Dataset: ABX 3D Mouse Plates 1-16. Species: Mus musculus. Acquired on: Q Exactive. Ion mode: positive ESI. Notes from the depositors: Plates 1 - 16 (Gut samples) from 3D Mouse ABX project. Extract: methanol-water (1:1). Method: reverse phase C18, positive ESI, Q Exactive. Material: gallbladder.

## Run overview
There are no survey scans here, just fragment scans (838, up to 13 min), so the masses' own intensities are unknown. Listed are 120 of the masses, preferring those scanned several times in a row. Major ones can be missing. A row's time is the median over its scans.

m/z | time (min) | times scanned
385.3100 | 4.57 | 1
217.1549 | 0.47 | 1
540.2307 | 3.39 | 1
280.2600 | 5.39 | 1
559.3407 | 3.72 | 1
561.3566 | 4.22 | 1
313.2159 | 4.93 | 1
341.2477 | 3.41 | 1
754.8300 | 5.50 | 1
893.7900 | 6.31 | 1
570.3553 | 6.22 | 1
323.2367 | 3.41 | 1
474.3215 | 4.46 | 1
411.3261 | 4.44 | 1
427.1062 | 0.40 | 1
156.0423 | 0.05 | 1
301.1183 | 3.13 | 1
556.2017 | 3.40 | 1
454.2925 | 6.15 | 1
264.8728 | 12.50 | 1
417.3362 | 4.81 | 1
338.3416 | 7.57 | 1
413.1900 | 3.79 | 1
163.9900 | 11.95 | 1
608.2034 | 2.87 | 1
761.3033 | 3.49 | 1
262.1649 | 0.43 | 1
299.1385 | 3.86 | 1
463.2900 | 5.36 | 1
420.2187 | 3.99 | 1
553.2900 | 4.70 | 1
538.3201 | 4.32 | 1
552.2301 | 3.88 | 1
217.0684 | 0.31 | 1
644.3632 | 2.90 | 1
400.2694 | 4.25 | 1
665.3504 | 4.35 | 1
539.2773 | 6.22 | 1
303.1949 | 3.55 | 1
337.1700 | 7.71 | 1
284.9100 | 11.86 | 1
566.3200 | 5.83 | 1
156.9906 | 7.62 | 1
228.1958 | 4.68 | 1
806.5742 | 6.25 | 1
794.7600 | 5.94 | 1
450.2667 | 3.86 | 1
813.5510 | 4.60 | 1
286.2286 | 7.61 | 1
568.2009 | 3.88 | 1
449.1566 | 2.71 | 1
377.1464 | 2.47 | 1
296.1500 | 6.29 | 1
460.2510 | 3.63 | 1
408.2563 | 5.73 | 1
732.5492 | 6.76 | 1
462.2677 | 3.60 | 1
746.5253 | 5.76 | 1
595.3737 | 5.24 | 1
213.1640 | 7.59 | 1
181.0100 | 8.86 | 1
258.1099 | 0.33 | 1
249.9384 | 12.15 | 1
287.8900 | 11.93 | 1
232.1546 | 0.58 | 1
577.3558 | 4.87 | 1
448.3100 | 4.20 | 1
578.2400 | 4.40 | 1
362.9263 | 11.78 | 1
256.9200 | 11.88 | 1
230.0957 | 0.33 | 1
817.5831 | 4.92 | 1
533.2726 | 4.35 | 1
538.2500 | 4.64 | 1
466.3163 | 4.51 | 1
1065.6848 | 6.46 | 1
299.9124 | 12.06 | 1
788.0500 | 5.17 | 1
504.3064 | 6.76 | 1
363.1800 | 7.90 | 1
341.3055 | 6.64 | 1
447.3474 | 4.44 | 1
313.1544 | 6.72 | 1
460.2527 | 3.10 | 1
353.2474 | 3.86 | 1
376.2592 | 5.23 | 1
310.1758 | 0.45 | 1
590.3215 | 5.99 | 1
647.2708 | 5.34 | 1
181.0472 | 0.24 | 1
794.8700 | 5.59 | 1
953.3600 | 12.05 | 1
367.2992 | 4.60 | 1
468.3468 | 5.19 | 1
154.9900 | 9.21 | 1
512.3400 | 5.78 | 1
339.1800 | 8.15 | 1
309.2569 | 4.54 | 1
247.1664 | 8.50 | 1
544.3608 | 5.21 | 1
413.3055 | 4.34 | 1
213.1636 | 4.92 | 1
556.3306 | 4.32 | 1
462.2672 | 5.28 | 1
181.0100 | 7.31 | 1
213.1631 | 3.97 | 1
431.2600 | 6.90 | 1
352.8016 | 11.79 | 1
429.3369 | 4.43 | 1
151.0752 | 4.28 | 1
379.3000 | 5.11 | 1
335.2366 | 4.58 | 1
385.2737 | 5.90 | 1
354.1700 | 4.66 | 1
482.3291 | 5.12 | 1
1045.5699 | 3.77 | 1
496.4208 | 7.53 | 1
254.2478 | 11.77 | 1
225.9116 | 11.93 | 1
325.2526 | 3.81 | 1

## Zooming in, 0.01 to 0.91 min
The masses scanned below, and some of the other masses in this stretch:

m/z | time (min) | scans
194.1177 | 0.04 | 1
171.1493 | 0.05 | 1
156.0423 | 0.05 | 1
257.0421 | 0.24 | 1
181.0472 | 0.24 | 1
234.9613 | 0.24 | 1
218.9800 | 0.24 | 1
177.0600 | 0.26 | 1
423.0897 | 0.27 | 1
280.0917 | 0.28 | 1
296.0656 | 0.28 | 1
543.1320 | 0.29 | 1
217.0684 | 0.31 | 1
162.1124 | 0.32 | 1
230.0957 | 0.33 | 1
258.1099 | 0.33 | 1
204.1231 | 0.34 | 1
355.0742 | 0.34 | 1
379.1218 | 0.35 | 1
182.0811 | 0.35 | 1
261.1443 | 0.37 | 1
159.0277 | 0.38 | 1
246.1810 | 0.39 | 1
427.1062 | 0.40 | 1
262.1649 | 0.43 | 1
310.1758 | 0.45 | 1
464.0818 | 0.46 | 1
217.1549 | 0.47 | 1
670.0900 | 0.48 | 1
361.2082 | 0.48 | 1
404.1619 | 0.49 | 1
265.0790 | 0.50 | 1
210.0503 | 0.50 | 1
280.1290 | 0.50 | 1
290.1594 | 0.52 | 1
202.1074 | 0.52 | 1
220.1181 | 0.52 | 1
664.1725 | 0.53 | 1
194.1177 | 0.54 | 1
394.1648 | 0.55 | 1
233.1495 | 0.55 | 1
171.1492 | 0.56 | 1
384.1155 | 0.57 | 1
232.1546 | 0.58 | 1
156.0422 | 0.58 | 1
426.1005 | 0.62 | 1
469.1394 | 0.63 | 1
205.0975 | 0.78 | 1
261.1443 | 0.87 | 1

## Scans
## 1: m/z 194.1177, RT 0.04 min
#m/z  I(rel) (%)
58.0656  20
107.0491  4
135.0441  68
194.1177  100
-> [M]+ of C11H16NO2; best candidate, uncertain: (4-carboxyphenyl)methyl-trimethylazanium, C[N+](C)(C)Cc1ccc(C(=O)O)cc1. (p = 0.58).
Chance of each structure for C11H16NO2 [M]+:
(4-carboxyphenyl)methyl-trimethylazanium, C[N+](C)(C)Cc1ccc(C(=O)O)cc1 (0.58)
(3-carboxyphenyl)methyl-trimethylazanium, C[N+](C)(C)Cc1cccc(C(=O)O)c1 (0.06)
none of these (0.36)
Peak formulas, by exact mass:
194.1177 C11H16NO2+ (precursor)
135.0441 C8H7O2+
107.0491 C7H7O+
58.0656 C3H8N+

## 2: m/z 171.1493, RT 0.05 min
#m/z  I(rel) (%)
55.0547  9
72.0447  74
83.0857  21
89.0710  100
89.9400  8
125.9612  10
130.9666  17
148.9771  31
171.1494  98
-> Ion C9H19N2O+, likely [M+H]+ of C9H18N2O; structure open. (p = 0.88).
Chance of each structure for C9H18N2O [M+H]+:
3-Cyclohexyl-1,1-dimethylurea, CN(C)C(=O)NC1CCCCC1 (0.25)
none of these (0.75)
Peak formulas, by exact mass:
171.1494 C9H19N2O+ (precursor)
89.0710 C3H9N2O+
83.0857 C6H11+
72.0447 C3H6NO+
55.0547 C4H7+

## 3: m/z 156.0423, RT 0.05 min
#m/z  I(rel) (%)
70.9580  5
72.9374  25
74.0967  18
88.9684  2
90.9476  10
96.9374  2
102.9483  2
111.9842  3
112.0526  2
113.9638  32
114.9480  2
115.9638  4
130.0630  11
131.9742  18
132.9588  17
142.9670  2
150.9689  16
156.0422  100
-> Likely inorganic or metal-containing ion. This scan alone may not settle the call. (p = 0.78)

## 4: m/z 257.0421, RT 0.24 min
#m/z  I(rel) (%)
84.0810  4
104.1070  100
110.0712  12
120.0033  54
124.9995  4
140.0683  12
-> Tentative composition C7H14O8P+. Another ion of the same compound would help confirm this. Some main peaks are unassigned, so the spectrum may be mixed.

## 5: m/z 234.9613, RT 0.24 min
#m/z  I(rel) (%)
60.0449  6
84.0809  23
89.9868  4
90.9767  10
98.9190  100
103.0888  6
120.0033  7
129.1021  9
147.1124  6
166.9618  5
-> Likely inorganic or metal-containing ion. This scan alone may not settle the call. (p = 0.78)

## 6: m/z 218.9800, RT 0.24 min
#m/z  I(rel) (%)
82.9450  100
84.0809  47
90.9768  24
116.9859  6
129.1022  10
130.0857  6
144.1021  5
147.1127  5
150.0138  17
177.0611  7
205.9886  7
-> Likely inorganic or metal-containing ion. This scan alone may not settle the call. (p = 0.78)

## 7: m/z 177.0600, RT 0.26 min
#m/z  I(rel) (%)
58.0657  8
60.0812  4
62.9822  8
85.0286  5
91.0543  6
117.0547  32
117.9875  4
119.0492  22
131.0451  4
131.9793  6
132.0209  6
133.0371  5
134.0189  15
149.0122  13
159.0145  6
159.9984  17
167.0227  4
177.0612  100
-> Neutral losses: C3H9N to 117.9875. Small ions: 117.0547 C5H9O3+, 85.0286 C4H5O2+.

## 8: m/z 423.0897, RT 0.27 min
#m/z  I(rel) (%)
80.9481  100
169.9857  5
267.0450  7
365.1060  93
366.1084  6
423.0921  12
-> Likely inorganic or metal-containing ion. This scan alone may not settle the call. (p = 0.78)

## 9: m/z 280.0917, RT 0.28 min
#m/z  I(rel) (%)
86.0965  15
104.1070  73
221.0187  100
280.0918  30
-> [M+Na]+ of C8H20NO6P: Glycero-3-phosphocholine, C[N+](C)(C)CCOP(=O)([O-])OCC(O)CO. (p = 0.98).
Chance of each structure for C8H20NO6P [M+Na]+:
Glycero-3-phosphocholine, C[N+](C)(C)CCOP(=O)([O-])OCC(O)CO (0.98)
none of these (0.02)
Peak formulas, by exact mass:
280.0918 C8H20NNaO6P+ (precursor)
221.0187 C5H11NaO6P+ (piece *CCOP(=O)([O-])OCC(O)CO)
104.1070 C5H14NO+ choline
86.0965 C5H12N+

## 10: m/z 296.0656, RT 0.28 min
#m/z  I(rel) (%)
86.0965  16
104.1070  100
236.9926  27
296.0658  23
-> Elutes with scan 9, and the two masses fit one molecule, C8H20NO6P, as [M+Na]+ there and [M+K]+ here. Likely Glycero-3-phosphocholine, C[N+](C)(C)CCOP(=O)([O-])OCC(O)CO (C8H20NO6P, [M+K]+). (p = 0.87). Class: Glycerophospholipids.
Chance of each structure for C8H20NO6P [M+K]+:
Glycero-3-phosphocholine, C[N+](C)(C)CCOP(=O)([O-])OCC(O)CO (0.87)
none of these (0.13)
Peak formulas, by exact mass:
296.0658 C8H20KNO6P+ (precursor)
236.9926 C5H11KO6P+ (piece *CCOP(=O)([O-])OCC(O)CO)
104.1070 C5H14NO+ choline
86.0965 C5H12N+

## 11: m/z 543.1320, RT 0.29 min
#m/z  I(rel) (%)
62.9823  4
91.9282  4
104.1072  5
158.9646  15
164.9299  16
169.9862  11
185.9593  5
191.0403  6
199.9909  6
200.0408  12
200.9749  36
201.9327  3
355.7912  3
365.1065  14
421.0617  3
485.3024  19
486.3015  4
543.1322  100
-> Ion formula C21H28NaO15+; adduct and structure open. This scan alone may not settle the call.

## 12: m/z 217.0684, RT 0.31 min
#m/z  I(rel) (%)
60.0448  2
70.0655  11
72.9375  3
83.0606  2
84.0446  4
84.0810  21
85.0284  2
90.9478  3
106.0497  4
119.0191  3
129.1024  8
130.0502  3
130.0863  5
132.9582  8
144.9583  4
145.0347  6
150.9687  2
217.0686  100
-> Small ions: 106.0497 C3H8NO3+, 84.0446 C4H6NO+, 83.0606 C4H7N2+, 70.0655 C4H8N+, 60.0448 C2H6NO+.

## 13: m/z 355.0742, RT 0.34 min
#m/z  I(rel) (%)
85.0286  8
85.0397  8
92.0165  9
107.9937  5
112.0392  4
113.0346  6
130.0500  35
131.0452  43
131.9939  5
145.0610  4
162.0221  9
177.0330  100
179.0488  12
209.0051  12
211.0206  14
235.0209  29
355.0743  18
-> Likely Cys-Gly disulfide, NC(CSSCC(N)C(=O)NCC(=O)O)C(=O)NCC(=O)O or a close isomer (C10H18N4O6S2, [M+H]+). (p = 0.74).
Peak formulas, by exact mass:
355.0743 C10H19N4O6S2+ (precursor)
235.0209 C7H11N2O3S2+
211.0206 C5H11N2O3S2+
209.0051 C5H9N2O3S2+
179.0488 C5H11N2O3S+
177.0330 C5H9N2O3S+
162.0221 C5H8NO3S+
145.0610 C5H9N2O3+
131.9939 C4H6NS2+
131.0452 C4H7N2O3+
130.0500 C5H8NO3+
113.0346 C4H5N2O2+
112.0392 C5H6NO2+
92.0165 C2H6NOS+
85.0397 C3H5N2O+
85.0286 C4H5O2+

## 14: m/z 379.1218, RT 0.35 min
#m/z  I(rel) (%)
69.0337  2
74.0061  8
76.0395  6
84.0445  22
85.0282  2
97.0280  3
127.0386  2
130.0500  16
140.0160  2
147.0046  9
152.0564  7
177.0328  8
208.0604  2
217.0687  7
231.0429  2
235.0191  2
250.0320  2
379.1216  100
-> Neutral losses: C6H10O5 to 217.0687. Small ions: 130.0500 C5H8NO3+, 85.0282 C4H5O2+, 84.0445 C4H6NO+, 76.0395 C2H6NO2+, 69.0337 C4H5O+.

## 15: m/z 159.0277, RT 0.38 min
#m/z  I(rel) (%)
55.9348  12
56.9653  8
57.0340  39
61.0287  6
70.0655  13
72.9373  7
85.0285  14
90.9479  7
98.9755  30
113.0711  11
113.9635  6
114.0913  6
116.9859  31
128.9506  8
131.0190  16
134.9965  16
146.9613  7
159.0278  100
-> Likely inorganic or metal-containing ion. This scan alone may not settle the call. (p = 0.78)

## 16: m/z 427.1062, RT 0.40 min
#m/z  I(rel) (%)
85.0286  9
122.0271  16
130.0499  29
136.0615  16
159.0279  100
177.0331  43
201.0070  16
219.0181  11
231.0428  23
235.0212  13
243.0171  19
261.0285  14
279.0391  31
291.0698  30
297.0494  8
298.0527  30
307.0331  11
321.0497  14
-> Small ions: 136.0615 C5H6N5+, 130.0499 C5H8NO3+, 85.0286 C4H5O2+.

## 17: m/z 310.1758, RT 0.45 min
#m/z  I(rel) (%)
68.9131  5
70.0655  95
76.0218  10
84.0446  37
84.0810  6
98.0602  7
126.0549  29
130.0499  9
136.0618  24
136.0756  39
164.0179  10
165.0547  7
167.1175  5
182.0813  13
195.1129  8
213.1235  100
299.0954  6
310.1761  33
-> Likely Pro-Pro-Pro, O=C(O)C1CCCN1C(=O)C1CCCN1C(=O)C1CCCN1 or a close isomer (C15H23N3O4, [M+H]+). (p = 0.72).
Peak formulas, by exact mass:
310.1761 C15H24N3O4+ (precursor)
213.1235 C10H17N2O3+
195.1129 C10H15N2O2+
182.0813 C9H12NO3+
167.1175 C9H15N2O+
165.0547 C9H9O3+
136.0756 C8H10NO+
130.0499 C5H8NO3+
126.0549 C6H8NO2+
98.0602 C5H8NO+
84.0810 C5H10N+
84.0446 C4H6NO+
70.0655 C4H8N+

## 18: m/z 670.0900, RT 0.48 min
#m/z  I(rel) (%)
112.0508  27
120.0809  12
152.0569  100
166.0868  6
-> Candidate ion formulas, none certain: C19H26N7O16P2+, score 0.64. If right, neutral C19H25N7O16P2, [M+H]+. If C19H26N7O16P2+: fragments: 166.0868 C9H12NO2+, 152.0569 C5H6N5O+, 120.0809 C8H10N+, 112.0508 C4H6N3O+.

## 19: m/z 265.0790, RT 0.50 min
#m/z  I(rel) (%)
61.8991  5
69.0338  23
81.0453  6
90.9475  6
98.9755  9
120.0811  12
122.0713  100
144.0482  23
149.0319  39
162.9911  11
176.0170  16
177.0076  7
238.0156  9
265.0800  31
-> Ion formula C10H14N2NaO5+; adduct and structure open.

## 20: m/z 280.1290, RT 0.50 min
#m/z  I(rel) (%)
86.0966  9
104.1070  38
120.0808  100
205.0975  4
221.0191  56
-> Likely Phe-Gly-Gly, NC(Cc1ccccc1)C(=O)NCC(=O)NCC(=O)O or a close isomer (C13H17N3O4, [M+H]+). (p = 0.76).
Peak formulas, by exact mass:
205.0975 C11H13N2O2+
120.0808 C8H10N+
104.1070 C5H14NO+
86.0966 C5H12N+

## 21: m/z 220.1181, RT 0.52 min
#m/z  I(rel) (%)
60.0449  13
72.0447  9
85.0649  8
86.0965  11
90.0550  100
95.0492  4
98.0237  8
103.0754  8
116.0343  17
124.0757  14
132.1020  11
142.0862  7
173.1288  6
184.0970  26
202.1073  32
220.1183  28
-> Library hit: pantothenic acid; C9H17NO5; [M+H]+; C(CNC(=O)C(O)C(C)(C)CO)C(=O)O. Stereochemistry is not determined.
Peak formulas, by exact mass:
220.1183 C9H18NO5+ (precursor)
202.1073 C9H16NO4+
184.0970 C9H14NO3+
142.0862 C7H12NO2+
124.0757 C7H10NO+
116.0343 C4H6NO3+ (piece *C(=O)NCCC(=O)O)
103.0754 C5H11O2+ (piece *C(O)C(C)(C)CO)
98.0237 C4H4NO2+
95.0492 C6H7O+
90.0550 C3H8NO2+
86.0965 C5H12N+
85.0649 C5H9O+
72.0447 C3H6NO+

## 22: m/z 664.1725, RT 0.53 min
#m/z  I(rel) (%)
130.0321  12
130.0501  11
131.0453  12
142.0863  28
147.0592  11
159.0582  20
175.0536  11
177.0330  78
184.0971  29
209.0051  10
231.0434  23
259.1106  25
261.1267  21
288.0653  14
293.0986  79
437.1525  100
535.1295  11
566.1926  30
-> Neutral losses: C5H7NO3 to 535.1295. Small ions: 142.0863 C7H12NO2+, 130.0501 C5H8NO3+.

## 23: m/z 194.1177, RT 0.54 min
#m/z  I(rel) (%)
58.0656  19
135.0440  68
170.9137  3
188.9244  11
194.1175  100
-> [M]+ of C11H16NO2; best candidate, uncertain: (4-carboxyphenyl)methyl-trimethylazanium, C[N+](C)(C)Cc1ccc(C(=O)O)cc1. (p = 0.57).
Chance of each structure for C11H16NO2 [M]+:
(4-carboxyphenyl)methyl-trimethylazanium, C[N+](C)(C)Cc1ccc(C(=O)O)cc1 (0.57)
(3-carboxyphenyl)methyl-trimethylazanium, C[N+](C)(C)Cc1cccc(C(=O)O)c1 (0.06)
none of these (0.37)
Peak formulas, by exact mass:
194.1175 C11H16NO2+ (precursor)
135.0440 C8H7O2+
58.0656 C3H8N+

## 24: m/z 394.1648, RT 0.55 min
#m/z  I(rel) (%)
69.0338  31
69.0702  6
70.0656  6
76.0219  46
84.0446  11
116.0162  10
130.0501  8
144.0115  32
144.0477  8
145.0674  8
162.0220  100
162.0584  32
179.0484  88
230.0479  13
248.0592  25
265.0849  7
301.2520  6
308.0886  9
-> Tentative composition C15H28N3O7S+. (p = 0.50).
Chance of each structure for C15H27N3O7S [M+H]+:
CC(C)(CCO)SCC(NC(=O)CCC(N)C(=O)O)C(=O)NCC(=O)O (0.39)
none of these (0.61)
Peak formulas, by exact mass:
265.0849 C9H17N2O5S+
248.0592 C9H14NO5S+
230.0479 C9H12NO4S+
162.0584 C6H12NO2S+
162.0220 C5H8NO3S+
145.0674 C7H13OS+
144.0477 C6H10NOS+
144.0115 C5H6NO2S+
130.0501 C5H8NO3+
116.0162 C4H6NOS+
84.0446 C4H6NO+
76.0219 C2H6NS+
70.0656 C4H8N+
69.0702 C5H9+
69.0338 C4H5O+

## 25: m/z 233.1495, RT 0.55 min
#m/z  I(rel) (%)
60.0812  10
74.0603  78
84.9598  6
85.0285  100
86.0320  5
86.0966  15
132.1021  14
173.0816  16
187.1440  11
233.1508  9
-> Ion C10H21N2O4+, likely [M+H]+ of C10H20N2O4; structure open. (p = 0.99).
Peak formulas, by exact mass:
233.1508 C10H21N2O4+ (precursor)
187.1440 C9H19N2O2+
173.0816 C8H13O4+
132.1021 C6H14NO2+
86.0966 C5H12N+
85.0285 C4H5O2+
74.0603 C3H8NO+
60.0812 C3H10N+

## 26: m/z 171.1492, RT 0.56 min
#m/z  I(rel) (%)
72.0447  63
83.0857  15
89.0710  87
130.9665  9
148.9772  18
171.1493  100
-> Ion C9H19N2O+, likely [M+H]+ of C9H18N2O; structure open. (p = 0.89).
Chance of each structure for C9H18N2O [M+H]+:
3-Cyclohexyl-1,1-dimethylurea, CN(C)C(=O)NC1CCCCC1 (0.28)
none of these (0.72)
Peak formulas, by exact mass:
171.1493 C9H19N2O+ (precursor)
89.0710 C3H9N2O+
83.0857 C6H11+
72.0447 C3H6NO+

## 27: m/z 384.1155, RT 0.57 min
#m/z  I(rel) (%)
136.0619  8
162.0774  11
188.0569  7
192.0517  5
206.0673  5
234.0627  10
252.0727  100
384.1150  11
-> Putatively S-N6-succinyladenosine (C14H17N5O8, [M+H]+): O=C(O)CC(Nc1ncnc2c1ncn2C1OC(CO)C(O)C1O)C(=O)O.
Peak formulas, by exact mass:
384.1150 C14H18N5O8+ (precursor)
252.0727 C9H10N5O4+ (piece *n1cnc2c(NC(CC(=O)O)C(=O)O)ncnc21)
234.0627 C9H8N5O3+
206.0673 C8H8N5O2+
192.0517 C7H6N5O2+
188.0569 C8H6N5O+
162.0774 C7H8N5+
136.0619 C5H6N5+ protonated adenine

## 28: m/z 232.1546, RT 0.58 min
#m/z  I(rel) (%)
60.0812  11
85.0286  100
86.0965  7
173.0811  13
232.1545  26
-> CAR 4:0, C11H21NO4, [M+H]+; acylcarnitine by its class-specific fragments. The spectrum gives chain length, not branching or attachment site.
Peak formulas, by exact mass:
232.1545 C11H22NO4+ (precursor)
173.0811 C8H13O4+
86.0965 C5H12N+
85.0286 C4H5O2+
60.0812 C3H10N+

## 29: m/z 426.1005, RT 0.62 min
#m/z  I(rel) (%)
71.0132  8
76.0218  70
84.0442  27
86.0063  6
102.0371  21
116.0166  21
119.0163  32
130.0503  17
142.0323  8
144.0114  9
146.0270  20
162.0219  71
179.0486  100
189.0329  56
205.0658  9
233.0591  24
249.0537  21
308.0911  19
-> Ion C14H24N3O8S2+, likely [M+H]+ of C14H23N3O8S2; structure open. (p = 0.88).
Chance of each structure for C14H23N3O8S2 [M+H]+:
CSC(CC(=O)O)SCC(NC(=O)CCC(N)C(=O)O)C(=O)NCC(=O)O (in silico) (0.22)
none of these (0.78)
Peak formulas, by exact mass:
308.0911 C10H18N3O6S+
249.0537 C8H13N2O5S+
233.0591 C8H13N2O4S+
162.0219 C5H8NO3S+
146.0270 C5H8NO2S+
144.0114 C5H6NO2S+
142.0323 C6H8NOS+
130.0503 C5H8NO3+
119.0163 C4H7O2S+
116.0166 C4H6NOS+
102.0371 C4H8NS+
86.0063 C3H4NS+
84.0442 C4H6NO+
76.0218 C2H6NS+
71.0132 C3H3O2+

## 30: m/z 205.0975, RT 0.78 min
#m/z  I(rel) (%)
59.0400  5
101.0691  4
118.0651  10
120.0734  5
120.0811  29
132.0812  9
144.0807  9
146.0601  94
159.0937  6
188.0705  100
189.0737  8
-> Tryptophan, C11H12N2O2, [M+H]+, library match (level 2). SMILES [nH]1cc(CC(N)C(=O)O)c2ccccc12 Alternative with the same formula: O=C(O)CNCc1c[nH]c2ccccc12.
Peak formulas, by exact mass:
188.0705 C11H10NO2+
146.0601 C9H8NO+
144.0807 C10H10N+
132.0812 C9H10N+
118.0651 C8H8N+

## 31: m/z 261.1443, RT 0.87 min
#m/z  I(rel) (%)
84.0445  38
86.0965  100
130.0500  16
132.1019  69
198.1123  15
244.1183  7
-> gamma-Glutamylleucine, C11H20N2O5, [M+H]+, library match (level 2). SMILES CC(C)CC(NC(=O)CCC(N)C(=O)O)C(=O)O Stereochemistry is not determined.
Peak formulas, by exact mass:
244.1183 C11H18NO5+
198.1123 C10H16NO3+
132.1019 C6H14NO2+
130.0500 C5H8NO3+
86.0965 C5H12N+
84.0445 C4H6NO+

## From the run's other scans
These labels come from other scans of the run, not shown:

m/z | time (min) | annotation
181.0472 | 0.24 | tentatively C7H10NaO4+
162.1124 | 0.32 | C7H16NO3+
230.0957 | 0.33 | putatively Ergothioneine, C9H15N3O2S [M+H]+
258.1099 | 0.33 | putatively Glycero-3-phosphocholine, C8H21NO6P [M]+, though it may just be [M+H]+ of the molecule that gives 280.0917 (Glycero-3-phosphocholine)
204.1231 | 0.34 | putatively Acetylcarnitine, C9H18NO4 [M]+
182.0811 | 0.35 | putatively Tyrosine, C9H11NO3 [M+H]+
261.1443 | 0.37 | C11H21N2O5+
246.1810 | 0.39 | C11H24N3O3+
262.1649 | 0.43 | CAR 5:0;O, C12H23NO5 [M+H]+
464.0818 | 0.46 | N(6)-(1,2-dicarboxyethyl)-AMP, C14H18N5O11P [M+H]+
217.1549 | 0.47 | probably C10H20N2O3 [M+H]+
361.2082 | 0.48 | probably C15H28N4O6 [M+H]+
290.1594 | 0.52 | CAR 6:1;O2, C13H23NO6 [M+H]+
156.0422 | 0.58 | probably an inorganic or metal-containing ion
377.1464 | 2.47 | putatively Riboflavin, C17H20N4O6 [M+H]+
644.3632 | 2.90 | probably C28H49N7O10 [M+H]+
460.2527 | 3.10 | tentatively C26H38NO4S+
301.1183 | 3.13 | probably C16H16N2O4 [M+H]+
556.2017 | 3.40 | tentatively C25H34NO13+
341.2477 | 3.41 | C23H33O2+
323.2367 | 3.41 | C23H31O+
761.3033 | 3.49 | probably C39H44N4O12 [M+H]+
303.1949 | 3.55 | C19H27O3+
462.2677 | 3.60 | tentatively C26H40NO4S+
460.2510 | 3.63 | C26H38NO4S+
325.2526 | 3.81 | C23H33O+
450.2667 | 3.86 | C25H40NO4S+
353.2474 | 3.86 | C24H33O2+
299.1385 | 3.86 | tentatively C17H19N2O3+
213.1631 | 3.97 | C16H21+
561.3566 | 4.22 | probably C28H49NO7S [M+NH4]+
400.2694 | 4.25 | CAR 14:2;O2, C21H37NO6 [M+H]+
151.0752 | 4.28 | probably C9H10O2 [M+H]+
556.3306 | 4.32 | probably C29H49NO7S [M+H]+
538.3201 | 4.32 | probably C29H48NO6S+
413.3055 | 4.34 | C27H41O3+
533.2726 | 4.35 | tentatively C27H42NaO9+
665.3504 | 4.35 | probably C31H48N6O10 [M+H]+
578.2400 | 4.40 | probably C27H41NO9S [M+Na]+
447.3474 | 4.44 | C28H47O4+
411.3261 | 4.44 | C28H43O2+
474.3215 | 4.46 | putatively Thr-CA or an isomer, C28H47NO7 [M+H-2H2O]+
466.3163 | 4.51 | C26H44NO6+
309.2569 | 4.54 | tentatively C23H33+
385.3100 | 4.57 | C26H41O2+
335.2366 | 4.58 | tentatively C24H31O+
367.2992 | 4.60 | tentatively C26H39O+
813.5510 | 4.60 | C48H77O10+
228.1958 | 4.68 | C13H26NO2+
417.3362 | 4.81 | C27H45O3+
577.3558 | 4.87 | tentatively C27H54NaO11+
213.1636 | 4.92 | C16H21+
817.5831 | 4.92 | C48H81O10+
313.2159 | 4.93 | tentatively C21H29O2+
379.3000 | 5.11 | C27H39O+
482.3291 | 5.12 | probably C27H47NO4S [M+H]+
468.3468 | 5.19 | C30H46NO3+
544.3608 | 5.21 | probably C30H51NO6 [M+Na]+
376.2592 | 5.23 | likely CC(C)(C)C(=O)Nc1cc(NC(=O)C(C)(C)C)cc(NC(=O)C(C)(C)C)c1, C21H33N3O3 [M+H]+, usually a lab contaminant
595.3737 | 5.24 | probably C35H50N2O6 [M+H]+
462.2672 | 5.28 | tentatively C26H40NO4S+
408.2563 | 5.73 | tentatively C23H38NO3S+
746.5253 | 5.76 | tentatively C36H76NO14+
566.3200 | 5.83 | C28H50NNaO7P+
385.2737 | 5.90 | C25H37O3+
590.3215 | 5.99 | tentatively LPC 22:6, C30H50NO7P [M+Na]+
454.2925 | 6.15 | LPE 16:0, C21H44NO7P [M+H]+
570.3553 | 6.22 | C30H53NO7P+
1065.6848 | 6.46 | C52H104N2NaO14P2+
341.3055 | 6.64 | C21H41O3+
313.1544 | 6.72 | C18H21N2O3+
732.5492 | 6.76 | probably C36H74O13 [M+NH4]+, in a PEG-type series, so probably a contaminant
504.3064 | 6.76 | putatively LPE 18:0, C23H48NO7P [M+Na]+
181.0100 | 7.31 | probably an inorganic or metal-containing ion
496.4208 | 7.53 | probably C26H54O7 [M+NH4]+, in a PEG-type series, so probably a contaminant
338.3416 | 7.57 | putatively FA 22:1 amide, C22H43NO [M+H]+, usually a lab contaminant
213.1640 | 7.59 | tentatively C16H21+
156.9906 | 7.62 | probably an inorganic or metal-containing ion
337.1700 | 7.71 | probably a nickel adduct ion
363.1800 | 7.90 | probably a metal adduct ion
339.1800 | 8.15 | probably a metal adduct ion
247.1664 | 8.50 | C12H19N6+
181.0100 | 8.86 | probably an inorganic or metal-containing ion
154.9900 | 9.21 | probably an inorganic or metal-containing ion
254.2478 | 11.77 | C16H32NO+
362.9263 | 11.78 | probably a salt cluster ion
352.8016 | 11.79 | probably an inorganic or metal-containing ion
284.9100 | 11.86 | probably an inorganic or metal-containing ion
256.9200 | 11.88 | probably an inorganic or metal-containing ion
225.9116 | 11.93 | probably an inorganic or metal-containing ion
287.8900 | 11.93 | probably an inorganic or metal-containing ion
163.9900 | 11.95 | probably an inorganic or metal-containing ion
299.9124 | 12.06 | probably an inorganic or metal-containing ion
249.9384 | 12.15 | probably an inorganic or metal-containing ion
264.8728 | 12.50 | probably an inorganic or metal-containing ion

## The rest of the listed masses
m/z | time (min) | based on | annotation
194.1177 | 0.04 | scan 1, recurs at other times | tentatively (4-carboxyphenyl)methyl-trimethylazanium, C11H16NO2 [M]+, usually a lab contaminant (perhaps background, or a peak's tail)
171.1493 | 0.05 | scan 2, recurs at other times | probably C9H18N2O [M+H]+ (perhaps background, or a peak's tail)
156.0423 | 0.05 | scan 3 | probably an inorganic or metal-containing ion
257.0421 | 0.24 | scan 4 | tentatively C7H14O8P+ (the spectrum may be mixed)
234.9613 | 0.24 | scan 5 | probably an inorganic or metal-containing ion
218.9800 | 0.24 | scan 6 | probably an inorganic or metal-containing ion
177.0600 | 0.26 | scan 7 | unknown
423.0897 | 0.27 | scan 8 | probably an inorganic or metal-containing ion
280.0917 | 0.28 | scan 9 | Glycero-3-phosphocholine, C8H20NO6P [M+Na]+
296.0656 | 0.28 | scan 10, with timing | probably [M+K]+ of the molecule that gives 280.0917 (Glycero-3-phosphocholine)
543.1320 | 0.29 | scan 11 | probably C21H28NaO15+
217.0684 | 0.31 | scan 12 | unknown
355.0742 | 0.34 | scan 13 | likely Cys-Gly disulfide or an isomer, C10H18N4O6S2 [M+H]+
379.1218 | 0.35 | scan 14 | unknown
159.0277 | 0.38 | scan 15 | probably an inorganic or metal-containing ion
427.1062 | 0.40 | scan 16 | unknown
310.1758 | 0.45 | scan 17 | likely Pro-Pro-Pro or an isomer, C15H23N3O4 [M+H]+
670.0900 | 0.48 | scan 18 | unknown
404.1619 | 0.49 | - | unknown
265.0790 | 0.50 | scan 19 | probably C10H14N2NaO5+
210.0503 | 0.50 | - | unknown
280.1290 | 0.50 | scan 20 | likely Phe-Gly-Gly or an isomer, C13H17N3O4 [M+H]+
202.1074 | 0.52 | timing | probably [M+H-H2O]+ of the molecule that gives 220.1181 (putatively pantothenic acid)
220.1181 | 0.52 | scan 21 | putatively pantothenic acid, C9H17NO5 [M+H]+
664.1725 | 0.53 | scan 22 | unknown
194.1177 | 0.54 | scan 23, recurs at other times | tentatively (4-carboxyphenyl)methyl-trimethylazanium, C11H16NO2 [M]+, usually a lab contaminant (perhaps background, or a peak's tail)
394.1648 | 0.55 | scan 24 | tentatively C15H28N3O7S+
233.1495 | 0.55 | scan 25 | probably C10H20N2O4 [M+H]+
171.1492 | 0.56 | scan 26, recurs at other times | probably C9H18N2O [M+H]+ (perhaps background, or a peak's tail)
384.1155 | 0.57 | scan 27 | putatively S-N6-succinyladenosine, C14H17N5O8 [M+H]+
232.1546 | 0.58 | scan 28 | CAR 4:0, C11H21NO4 [M+H]+
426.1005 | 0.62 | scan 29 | probably C14H23N3O8S2 [M+H]+
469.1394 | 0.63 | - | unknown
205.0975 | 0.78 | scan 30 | putatively Tryptophan or an isomer, C11H12N2O2 [M+H]+
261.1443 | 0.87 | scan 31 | putatively gamma-Glutamylleucine or an isomer, C11H20N2O5 [M+H]+
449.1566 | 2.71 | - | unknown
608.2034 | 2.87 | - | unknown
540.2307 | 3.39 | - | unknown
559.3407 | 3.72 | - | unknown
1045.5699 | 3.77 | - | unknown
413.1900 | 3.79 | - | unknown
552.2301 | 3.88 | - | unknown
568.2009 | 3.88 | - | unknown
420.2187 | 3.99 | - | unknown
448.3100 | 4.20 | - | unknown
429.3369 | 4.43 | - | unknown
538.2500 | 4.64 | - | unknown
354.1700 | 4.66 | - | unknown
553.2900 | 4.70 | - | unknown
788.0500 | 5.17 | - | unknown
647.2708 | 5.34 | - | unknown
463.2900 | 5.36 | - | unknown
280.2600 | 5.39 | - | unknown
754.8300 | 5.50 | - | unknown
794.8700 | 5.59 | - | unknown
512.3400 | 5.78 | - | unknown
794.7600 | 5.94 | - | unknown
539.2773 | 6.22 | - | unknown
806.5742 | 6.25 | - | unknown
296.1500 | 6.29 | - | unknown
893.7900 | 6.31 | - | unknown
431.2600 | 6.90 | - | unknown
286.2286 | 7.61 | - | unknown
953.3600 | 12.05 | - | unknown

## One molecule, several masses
- At 0.28 min, 2 masses probably come from one molecule, Glycero-3-phosphocholine (C8H20NO6P): 280.0917 [M+Na]+ and 296.0656 [M+K]+.
- At 0.52 min, 2 masses probably come from one molecule, putatively pantothenic acid (C9H17NO5): 220.1181 [M+H]+ and 202.1074 [M+H-H2O]+.